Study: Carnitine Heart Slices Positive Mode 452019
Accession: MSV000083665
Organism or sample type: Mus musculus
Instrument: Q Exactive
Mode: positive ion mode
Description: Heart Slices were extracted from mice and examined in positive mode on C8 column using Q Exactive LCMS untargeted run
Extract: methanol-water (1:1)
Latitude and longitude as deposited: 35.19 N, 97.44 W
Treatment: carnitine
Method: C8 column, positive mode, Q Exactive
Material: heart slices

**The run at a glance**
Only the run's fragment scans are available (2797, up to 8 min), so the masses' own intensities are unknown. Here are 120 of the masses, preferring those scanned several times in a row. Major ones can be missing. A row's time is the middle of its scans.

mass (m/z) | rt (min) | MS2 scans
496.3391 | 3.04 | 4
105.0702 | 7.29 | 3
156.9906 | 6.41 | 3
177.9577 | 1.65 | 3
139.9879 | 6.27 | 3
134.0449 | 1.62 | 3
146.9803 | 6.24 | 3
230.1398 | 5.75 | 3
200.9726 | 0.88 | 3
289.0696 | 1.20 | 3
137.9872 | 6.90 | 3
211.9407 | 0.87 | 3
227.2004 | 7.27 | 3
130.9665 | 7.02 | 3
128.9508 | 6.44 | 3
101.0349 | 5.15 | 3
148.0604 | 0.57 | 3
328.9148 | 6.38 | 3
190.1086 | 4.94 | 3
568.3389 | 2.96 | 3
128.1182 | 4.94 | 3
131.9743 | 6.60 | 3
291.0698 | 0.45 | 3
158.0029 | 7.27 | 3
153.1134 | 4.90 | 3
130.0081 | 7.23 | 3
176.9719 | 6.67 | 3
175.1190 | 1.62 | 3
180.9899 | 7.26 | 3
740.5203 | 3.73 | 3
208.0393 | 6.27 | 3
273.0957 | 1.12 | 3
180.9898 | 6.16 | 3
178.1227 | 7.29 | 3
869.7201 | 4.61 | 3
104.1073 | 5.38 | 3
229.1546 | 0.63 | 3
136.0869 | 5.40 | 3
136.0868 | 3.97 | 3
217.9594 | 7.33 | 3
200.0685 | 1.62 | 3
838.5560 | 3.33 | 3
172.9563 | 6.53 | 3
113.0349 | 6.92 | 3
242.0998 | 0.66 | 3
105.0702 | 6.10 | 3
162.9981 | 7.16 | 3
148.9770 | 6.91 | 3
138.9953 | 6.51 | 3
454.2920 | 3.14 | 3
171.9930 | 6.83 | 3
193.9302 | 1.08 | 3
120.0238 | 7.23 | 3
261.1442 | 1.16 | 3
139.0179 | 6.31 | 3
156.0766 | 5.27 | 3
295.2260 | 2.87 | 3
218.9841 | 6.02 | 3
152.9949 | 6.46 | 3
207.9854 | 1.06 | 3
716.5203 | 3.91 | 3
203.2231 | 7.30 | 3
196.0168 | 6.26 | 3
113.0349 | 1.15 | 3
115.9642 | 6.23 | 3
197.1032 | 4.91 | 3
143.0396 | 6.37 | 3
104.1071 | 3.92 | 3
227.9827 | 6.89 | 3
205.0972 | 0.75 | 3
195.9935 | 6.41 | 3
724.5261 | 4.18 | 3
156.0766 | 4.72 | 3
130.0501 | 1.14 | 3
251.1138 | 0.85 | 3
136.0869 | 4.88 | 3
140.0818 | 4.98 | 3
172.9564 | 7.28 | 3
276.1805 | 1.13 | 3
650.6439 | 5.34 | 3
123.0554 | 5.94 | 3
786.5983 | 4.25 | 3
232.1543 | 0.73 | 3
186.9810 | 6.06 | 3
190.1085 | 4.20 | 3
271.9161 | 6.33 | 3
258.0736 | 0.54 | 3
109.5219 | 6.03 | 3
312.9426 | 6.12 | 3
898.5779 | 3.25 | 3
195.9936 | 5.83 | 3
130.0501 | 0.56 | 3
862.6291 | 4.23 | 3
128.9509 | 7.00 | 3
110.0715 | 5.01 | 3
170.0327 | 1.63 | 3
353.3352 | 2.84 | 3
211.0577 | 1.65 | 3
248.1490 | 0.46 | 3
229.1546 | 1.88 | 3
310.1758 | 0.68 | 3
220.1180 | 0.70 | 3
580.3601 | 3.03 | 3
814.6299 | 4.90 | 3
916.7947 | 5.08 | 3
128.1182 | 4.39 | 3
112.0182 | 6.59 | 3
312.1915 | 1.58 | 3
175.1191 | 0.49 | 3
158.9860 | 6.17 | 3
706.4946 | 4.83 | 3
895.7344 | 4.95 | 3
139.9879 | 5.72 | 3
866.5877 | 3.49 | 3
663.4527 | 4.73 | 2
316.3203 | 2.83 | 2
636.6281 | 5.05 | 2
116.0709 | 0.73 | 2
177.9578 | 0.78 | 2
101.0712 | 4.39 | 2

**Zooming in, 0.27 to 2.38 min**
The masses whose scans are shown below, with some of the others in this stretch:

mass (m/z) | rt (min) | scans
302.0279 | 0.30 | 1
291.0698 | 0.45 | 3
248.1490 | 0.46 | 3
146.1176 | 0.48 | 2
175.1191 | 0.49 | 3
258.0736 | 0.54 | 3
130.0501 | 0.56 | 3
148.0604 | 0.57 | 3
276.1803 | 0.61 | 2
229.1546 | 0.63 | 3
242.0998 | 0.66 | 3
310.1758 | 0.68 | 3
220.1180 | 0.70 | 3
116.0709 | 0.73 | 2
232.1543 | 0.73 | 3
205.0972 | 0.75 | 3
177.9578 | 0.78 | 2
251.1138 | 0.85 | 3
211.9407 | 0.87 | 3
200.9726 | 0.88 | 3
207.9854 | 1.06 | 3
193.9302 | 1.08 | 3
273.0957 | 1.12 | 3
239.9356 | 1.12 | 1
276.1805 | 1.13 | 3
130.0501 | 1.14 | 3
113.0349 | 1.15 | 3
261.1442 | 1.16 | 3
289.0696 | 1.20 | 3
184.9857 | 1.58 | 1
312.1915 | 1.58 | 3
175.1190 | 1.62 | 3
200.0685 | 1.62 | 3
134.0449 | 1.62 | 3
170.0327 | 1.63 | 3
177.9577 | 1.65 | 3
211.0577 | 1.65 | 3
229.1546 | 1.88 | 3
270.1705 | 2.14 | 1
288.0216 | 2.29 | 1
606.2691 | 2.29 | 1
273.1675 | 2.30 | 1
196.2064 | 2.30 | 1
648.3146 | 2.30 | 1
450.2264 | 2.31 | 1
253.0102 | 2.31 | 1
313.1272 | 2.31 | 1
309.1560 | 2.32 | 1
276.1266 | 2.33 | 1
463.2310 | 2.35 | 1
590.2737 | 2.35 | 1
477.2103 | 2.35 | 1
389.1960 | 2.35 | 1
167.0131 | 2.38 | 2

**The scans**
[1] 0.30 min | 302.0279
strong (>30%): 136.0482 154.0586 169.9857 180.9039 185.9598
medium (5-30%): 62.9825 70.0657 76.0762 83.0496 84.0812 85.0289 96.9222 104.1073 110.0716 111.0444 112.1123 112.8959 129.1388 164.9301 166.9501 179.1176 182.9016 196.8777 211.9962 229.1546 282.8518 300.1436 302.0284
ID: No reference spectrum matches. Formula: undetermined. Losses from the precursor: C5H8O4 to 169.9857. Small ions: 111.0444 C6H7O2+, 110.0716 C5H8N3+, 85.0289 C4H5O2+, 84.0812 C5H10N+, 83.0496 C5H7O+, 76.0762 C3H10NO+, 70.0657 C4H8N+. Often a marker: 110.0716 (histidine immonium); isomers are possible.

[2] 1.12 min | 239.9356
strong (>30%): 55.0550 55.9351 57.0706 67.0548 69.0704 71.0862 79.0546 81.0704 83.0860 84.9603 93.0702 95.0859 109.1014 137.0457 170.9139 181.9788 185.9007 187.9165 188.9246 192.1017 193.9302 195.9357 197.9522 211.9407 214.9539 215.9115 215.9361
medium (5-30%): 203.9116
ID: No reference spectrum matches. Formula: undetermined. Losses from the precursor: CO to 211.9407, CH2O2 to 193.9302.

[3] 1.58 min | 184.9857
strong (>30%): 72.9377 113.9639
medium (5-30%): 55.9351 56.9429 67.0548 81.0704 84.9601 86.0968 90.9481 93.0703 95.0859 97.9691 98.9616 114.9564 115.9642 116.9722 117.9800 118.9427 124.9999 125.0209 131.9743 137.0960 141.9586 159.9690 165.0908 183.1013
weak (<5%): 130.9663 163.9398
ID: Likely inorganic or metal-containing ion. Confidence 0.80.

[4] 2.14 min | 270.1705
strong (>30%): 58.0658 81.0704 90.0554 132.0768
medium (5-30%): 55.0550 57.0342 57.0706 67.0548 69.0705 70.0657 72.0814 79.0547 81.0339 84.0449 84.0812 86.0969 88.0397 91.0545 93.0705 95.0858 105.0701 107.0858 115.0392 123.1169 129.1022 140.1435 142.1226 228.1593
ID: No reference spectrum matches. Formula: undetermined. Small ions: 140.1435 C9H18N+, 123.1169 C9H15+, 115.0392 C5H7O3+, 107.0858 C8H11+, 105.0701 C8H9+, 95.0858 C7H11+, 93.0705 C7H9+, 91.0545 C7H7+, 90.0554 C3H8NO2+, 88.0397 C3H6NO2+, 86.0969 C5H12N+, 84.0812 C5H10N+, 84.0449 C4H6NO+, 81.0704 C6H9+, 81.0339 C5H5O+, 79.0547 C6H7+, 72.0814 C4H10N+, 70.0657 C4H8N+, 69.0705 C5H9+, 67.0548 C5H7+, 58.0658 C3H8N+, 57.0706 C4H9+, 57.0342 C3H5O+, 55.0550 C4H7+. Often a marker: 86.0969 (leucine or isoleucine immonium), 84.0812 (lysine or pipecolate immonium), 70.0657 (proline immonium); isomers are possible.

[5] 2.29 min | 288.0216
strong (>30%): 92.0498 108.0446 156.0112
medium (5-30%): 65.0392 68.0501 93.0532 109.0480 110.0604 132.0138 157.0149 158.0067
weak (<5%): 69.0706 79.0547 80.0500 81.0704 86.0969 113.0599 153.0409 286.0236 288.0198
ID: C10H11ClN3O3S+; most likely C10H10ClN3O3S as [M+H]+. No structure assigned. This scan alone may not settle the call. Confidence 0.73.
Ranked candidates for C10H10ClN3O3S [M+H]+: 0.47 Cc1onc(NS(=O)(=O)c2ccc(N)cc2)c1Cl; 0.53 other
Annotated peaks: 65.0392: C5H5+; 68.0501: C4H6N+; 92.0498: C6H6N+; 108.0446: C6H6NO+; 110.0604: C6H8NO+; 113.0599: C6H9O2+; 156.0112: C6H6NO2S+; 288.0198: C10H11ClN3O3S+ (precursor)

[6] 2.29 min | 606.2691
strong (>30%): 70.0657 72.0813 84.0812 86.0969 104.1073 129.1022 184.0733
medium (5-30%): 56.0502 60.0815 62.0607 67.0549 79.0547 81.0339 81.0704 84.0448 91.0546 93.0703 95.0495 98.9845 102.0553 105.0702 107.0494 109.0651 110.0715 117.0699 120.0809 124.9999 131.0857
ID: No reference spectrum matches. Formula: undetermined. Small ions: 131.0857 C10H11+, 120.0809 C8H10N+, 117.0699 C9H9+, 110.0715 C5H8N3+, 109.0651 C7H9O+, 107.0494 C7H7O+, 105.0702 C8H9+, 104.1073 C5H14NO+, 102.0553 C4H8NO2+, 95.0495 C6H7O+, 93.0703 C7H9+, 91.0546 C7H7+, 86.0969 C5H12N+, 84.0812 C5H10N+, 84.0448 C4H6NO+, 81.0704 C6H9+, 81.0339 C5H5O+, 79.0547 C6H7+, 72.0813 C4H10N+, 70.0657 C4H8N+, 67.0549 C5H7+, 62.0607 C2H8NO+, 60.0815 C3H10N+, 56.0502 C3H6N+. Often a marker: 110.0715 (histidine immonium), 104.1073 (choline), 91.0546 (benzyl or tropylium); isomers are possible.

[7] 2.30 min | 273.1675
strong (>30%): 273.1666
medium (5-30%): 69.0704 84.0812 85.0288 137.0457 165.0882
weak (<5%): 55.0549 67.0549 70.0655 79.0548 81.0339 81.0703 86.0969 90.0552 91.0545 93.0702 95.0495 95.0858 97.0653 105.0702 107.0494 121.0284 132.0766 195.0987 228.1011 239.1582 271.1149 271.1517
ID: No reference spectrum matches. Formula: undetermined. Small ions: 105.0702 C8H9+, 95.0858 C7H11+, 93.0702 C7H9+, 91.0545 C7H7+, 86.0969 C5H12N+, 84.0812 C5H10N+, 81.0703 C6H9+, 79.0548 C6H7+, 70.0655 C4H8N+, 69.0704 C5H9+, 67.0549 C5H7+, 55.0549 C4H7+. Often a marker: 91.0545 (benzyl or tropylium), 86.0969 (leucine or isoleucine immonium), 84.0812 (lysine or pipecolate immonium); isomers are possible.

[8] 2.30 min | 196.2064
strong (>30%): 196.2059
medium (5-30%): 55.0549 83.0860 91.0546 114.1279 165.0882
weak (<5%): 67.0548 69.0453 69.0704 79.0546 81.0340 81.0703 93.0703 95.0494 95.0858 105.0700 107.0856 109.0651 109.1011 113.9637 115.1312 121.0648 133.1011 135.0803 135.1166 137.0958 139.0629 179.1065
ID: C13H26N+; most likely C13H25N as [M+H]+. No structure assigned. Confidence 0.81.
Ranked candidates for C13H25N [M+H]+: 0.15 N,N-Dicyclohexylmethylamine, CN(C1CCCCC1)C1CCCCC1; 0.85 other
Annotated peaks: 55.0549: C4H7+; 67.0548: C5H7+; 69.0704: C5H9+; 79.0546: C6H7+; 81.0703: C6H9+; 83.0860: C6H11+; 93.0703: C7H9+; 95.0858: C7H11+; 107.0856: C8H11+; 109.1011: C8H13+ loss of C5H13N; 114.1279: C7H16N+ loss of C6H10; 196.2059: C13H26N+ (precursor)

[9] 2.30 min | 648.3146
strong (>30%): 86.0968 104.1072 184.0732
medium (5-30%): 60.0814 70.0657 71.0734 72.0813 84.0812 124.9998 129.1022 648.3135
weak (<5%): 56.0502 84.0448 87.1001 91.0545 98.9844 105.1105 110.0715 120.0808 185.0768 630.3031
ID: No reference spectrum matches. Formula: undetermined. Small ions: 104.1072 C5H14NO+, 86.0968 C5H12N+, 84.0812 C5H10N+, 72.0813 C4H10N+, 70.0657 C4H8N+, 60.0814 C3H10N+. Often a marker: 104.1072 (choline), 70.0657 (proline immonium); isomers are possible.

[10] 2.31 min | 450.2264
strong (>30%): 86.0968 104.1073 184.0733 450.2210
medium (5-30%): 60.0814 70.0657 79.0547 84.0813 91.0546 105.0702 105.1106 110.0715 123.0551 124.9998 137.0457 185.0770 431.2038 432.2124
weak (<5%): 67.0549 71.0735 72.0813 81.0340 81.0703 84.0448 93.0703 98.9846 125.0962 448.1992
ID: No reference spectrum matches. Formula: undetermined. Small ions: 110.0715 C5H8N3+, 105.0702 C8H9+, 104.1073 C5H14NO+, 91.0546 C7H7+, 86.0968 C5H12N+, 84.0813 C5H10N+, 79.0547 C6H7+, 70.0657 C4H8N+, 60.0814 C3H10N+. Often a marker: 104.1073 (choline); isomers are possible.

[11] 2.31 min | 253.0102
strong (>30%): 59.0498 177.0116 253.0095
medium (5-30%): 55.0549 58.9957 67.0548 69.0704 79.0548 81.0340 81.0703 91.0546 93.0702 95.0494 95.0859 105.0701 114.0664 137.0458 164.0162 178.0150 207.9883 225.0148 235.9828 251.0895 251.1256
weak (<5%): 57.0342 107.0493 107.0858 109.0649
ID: [M+H]+ of C10H8N2O2S2; best candidate, uncertain: Oc1ccc2nc(C3=NC(O)CS3)sc2c1. Confidence 0.56.
Ranked candidates for C10H8N2O2S2 [M+H]+: 0.56 Oc1ccc2nc(C3=NC(O)CS3)sc2c1; 0.44 other
Annotated peaks: 57.0342: C3H5O+; 58.9957: C2H3S+; 79.0548: C6H7+; 81.0340: C5H5O+; 91.0546: C7H7+; 93.0702: C7H9+; 95.0494: C6H7O+; 105.0701: C8H9+; 107.0493: C7H7O+; 164.0162: C8H6NOS+ loss of C2H3NOS; 177.0116: C8H5N2OS+ loss of C2H4OS; 207.9883: C9H6NOS2+ loss of CH3NO; 225.0148: C9H9N2OS2+ loss of CO; 253.0095: C10H9N2O2S2+ (precursor)

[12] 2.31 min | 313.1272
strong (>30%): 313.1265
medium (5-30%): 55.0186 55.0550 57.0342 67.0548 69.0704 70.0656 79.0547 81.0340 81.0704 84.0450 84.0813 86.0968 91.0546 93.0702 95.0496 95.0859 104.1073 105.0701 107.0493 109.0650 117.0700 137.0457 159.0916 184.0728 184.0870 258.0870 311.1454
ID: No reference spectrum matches. Formula: undetermined. Small ions: 159.0916 C10H11N2+, 117.0700 C9H9+, 109.0650 C7H9O+, 107.0493 C7H7O+, 105.0701 C8H9+, 104.1073 C5H14NO+, 95.0859 C7H11+, 95.0496 C6H7O+, 93.0702 C7H9+, 91.0546 C7H7+, 86.0968 C5H12N+, 84.0813 C5H10N+, 84.0450 C4H6NO+, 81.0704 C6H9+, 81.0340 C5H5O+, 79.0547 C6H7+, 70.0656 C4H8N+, 69.0704 C5H9+, 67.0548 C5H7+, 57.0342 C3H5O+, 55.0550 C4H7+, 55.0186 C3H3O+. Often a marker: 159.0916 (tryptophan immonium), 104.1073 (choline), 91.0546 (benzyl or tropylium); isomers are possible.

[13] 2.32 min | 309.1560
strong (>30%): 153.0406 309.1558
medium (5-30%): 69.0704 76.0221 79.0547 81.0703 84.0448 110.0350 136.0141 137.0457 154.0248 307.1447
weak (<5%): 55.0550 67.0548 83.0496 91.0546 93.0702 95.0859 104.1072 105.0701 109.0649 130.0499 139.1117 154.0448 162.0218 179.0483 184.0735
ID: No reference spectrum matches. Formula: undetermined. Small ions: 110.0350 C4H4N3O+, 84.0448 C4H6NO+, 81.0703 C6H9+, 79.0547 C6H7+, 69.0704 C5H9+.

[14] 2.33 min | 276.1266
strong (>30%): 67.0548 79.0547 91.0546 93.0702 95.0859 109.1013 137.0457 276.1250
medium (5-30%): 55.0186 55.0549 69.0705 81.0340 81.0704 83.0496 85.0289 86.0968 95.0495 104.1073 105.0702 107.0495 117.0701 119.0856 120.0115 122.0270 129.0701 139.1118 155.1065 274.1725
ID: The ion is C12H22NO4S+. This scan alone may not settle the call. Confidence 0.93.
Annotated peaks: 55.0186: C3H3O+; 55.0549: C4H7+; 67.0548: C5H7+; 69.0705: C5H9+; 79.0547: C6H7+; 81.0340: C5H5O+; 81.0704: C6H9+; 83.0496: C5H7O+; 85.0289: C4H5O2+; 86.0968: C5H12N+; 91.0546: C7H7+; 93.0702: C7H9+; 95.0495: C6H7O+; 95.0859: C7H11+; 104.1073: C5H14NO+; 105.0702: C8H9+; 107.0495: C7H7O+; 109.1013: C8H13+; 117.0701: C9H9+; 119.0856: C9H11+; 120.0115: C3H6NO2S+; 122.0270: C3H8NO2S+; 129.0701: C10H9+; 139.1118: C9H15O+; 155.1065: C9H15O2+; 276.1250: C12H22NO4S+ (precursor)

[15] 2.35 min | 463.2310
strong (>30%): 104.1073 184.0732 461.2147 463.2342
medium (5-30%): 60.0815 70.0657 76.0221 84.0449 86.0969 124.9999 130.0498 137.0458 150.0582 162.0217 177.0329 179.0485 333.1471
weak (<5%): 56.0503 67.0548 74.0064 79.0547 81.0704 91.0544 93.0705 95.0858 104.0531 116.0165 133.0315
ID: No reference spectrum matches. Formula: undetermined. Small ions: 130.0498 C5H8NO3+, 104.1073 C5H14NO+, 95.0858 C7H11+, 93.0705 C7H9+, 91.0544 C7H7+, 86.0969 C5H12N+, 84.0449 C4H6NO+, 81.0704 C6H9+, 79.0547 C6H7+, 70.0657 C4H8N+, 67.0548 C5H7+, 60.0815 C3H10N+, 56.0503 C3H6N+. Often a marker: 104.1073 (choline), 84.0449 (glutamate or glutamine fragment); isomers are possible.

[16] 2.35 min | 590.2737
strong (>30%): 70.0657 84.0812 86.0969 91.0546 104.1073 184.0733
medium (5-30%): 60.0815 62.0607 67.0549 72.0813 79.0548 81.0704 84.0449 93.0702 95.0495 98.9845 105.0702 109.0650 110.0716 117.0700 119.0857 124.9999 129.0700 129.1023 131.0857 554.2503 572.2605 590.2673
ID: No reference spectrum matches. Formula: undetermined. Small ions: 131.0857 C10H11+, 129.0700 C10H9+, 119.0857 C9H11+, 117.0700 C9H9+, 110.0716 C5H8N3+, 109.0650 C7H9O+, 105.0702 C8H9+, 104.1073 C5H14NO+, 95.0495 C6H7O+, 93.0702 C7H9+, 91.0546 C7H7+, 86.0969 C5H12N+, 84.0812 C5H10N+, 84.0449 C4H6NO+, 81.0704 C6H9+, 79.0548 C6H7+, 72.0813 C4H10N+, 70.0657 C4H8N+, 67.0549 C5H7+, 62.0607 C2H8NO+, 60.0815 C3H10N+. Often a marker: 104.1073 (choline), 91.0546 (benzyl or tropylium), 84.0812 (lysine or pipecolate immonium); isomers are possible.

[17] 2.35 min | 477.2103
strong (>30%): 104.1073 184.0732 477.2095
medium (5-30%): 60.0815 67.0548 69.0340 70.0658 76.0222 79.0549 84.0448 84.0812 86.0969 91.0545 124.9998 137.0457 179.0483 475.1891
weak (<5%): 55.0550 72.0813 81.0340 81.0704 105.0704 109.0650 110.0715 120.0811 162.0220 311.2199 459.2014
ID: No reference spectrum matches. Tentative formulas, best first: C24H30N4NaO5+ 0.09. Small ions: 120.0811 C8H10N+, 110.0715 C5H8N3+, 109.0650 C7H9O+, 105.0704 C8H9+, 104.1073 C5H14NO+, 91.0545 C7H7+, 86.0969 C5H12N+, 84.0812 C5H10N+, 84.0448 C4H6NO+, 81.0704 C6H9+, 81.0340 C5H5O+, 79.0549 C6H7+, 72.0813 C4H10N+, 70.0658 C4H8N+, 69.0340 C4H5O+, 67.0548 C5H7+, 60.0815 C3H10N+, 55.0550 C4H7+. Often a marker: 104.1073 (choline), 84.0812 (lysine or pipecolate immonium), 70.0658 (proline immonium); isomers are possible.

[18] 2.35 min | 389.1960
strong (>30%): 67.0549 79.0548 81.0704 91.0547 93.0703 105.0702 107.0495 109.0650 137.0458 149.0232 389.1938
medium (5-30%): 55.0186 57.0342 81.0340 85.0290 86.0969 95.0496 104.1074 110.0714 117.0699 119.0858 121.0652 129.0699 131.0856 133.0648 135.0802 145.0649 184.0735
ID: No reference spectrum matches. Tentative formulas, best first: C15H29N6O4S+ 0.30. Small ions: 131.0856 C10H11+, 129.0699 C10H9+, 121.0652 C8H9O+, 119.0858 C9H11+, 117.0699 C9H9+, 110.0714 C5H8N3+, 109.0650 C7H9O+, 107.0495 C7H7O+, 105.0702 C8H9+, 104.1074 C5H14NO+, 95.0496 C6H7O+, 93.0703 C7H9+, 91.0547 C7H7+, 86.0969 C5H12N+, 85.0290 C4H5O2+, 81.0704 C6H9+, 81.0340 C5H5O+, 79.0548 C6H7+, 67.0549 C5H7+, 57.0342 C3H5O+, 55.0186 C3H3O+. Often a marker: 110.0714 (histidine immonium), 104.1074 (choline), 91.0547 (benzyl or tropylium); isomers are possible.

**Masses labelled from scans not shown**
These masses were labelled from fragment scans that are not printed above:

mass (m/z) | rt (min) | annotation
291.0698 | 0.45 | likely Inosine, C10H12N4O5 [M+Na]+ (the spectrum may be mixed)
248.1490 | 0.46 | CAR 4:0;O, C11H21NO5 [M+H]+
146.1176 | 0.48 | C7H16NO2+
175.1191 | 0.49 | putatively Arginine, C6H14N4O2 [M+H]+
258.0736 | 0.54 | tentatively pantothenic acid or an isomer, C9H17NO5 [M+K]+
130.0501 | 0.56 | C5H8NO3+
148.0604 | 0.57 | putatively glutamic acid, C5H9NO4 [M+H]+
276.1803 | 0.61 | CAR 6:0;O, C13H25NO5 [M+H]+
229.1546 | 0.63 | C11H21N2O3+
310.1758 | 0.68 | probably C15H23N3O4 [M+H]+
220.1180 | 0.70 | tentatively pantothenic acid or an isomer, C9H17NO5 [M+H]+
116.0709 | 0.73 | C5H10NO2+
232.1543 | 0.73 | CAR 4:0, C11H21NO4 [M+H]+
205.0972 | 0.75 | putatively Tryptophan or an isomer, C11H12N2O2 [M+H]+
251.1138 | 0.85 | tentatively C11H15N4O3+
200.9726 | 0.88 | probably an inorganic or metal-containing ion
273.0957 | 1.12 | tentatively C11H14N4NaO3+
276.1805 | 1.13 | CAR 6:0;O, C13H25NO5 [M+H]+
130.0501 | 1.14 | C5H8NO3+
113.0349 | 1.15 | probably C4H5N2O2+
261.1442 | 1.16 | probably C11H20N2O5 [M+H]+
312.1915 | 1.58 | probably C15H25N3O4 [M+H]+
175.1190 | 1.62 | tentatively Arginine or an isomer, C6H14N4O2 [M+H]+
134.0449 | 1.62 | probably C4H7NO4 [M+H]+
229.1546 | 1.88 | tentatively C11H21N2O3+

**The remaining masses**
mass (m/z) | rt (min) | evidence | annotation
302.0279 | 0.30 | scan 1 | unlabelled
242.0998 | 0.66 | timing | probably [M+Na]+ of the molecule that gives 220.1180 (tentatively pantothenic acid or an isomer)
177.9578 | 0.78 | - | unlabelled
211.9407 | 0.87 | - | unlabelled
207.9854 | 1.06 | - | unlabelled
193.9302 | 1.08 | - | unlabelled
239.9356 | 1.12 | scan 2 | unlabelled
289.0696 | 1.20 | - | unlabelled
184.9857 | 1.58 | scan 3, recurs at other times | probably an inorganic or metal-containing ion (perhaps background, or a peak's tail)
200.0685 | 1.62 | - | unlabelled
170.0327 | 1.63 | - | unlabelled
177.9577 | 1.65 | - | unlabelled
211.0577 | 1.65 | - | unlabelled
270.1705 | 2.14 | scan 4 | unlabelled
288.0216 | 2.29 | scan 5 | probably C10H10ClN3O3S [M+H]+
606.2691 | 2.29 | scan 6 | unlabelled
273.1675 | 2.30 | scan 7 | unlabelled
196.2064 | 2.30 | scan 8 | probably C13H25N [M+H]+
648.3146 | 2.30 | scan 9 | unlabelled
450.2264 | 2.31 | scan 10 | unlabelled
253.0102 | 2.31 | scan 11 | tentatively Oc1ccc2nc(C3=NC(O)CS3)sc2c1, C10H8N2O2S2 [M+H]+
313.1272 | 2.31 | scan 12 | unlabelled
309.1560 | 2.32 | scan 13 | unlabelled
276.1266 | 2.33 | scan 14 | probably C12H22NO4S+
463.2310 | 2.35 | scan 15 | unlabelled
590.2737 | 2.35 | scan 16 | unlabelled
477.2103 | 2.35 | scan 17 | unlabelled
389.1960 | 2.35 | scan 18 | unlabelled
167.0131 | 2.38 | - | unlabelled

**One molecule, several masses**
- At 0.70 min, 2 masses probably come from one molecule, tentatively pantothenic acid or an isomer (C9H17NO5): 220.1180 [M+H]+ and 242.0998 [M+Na]+.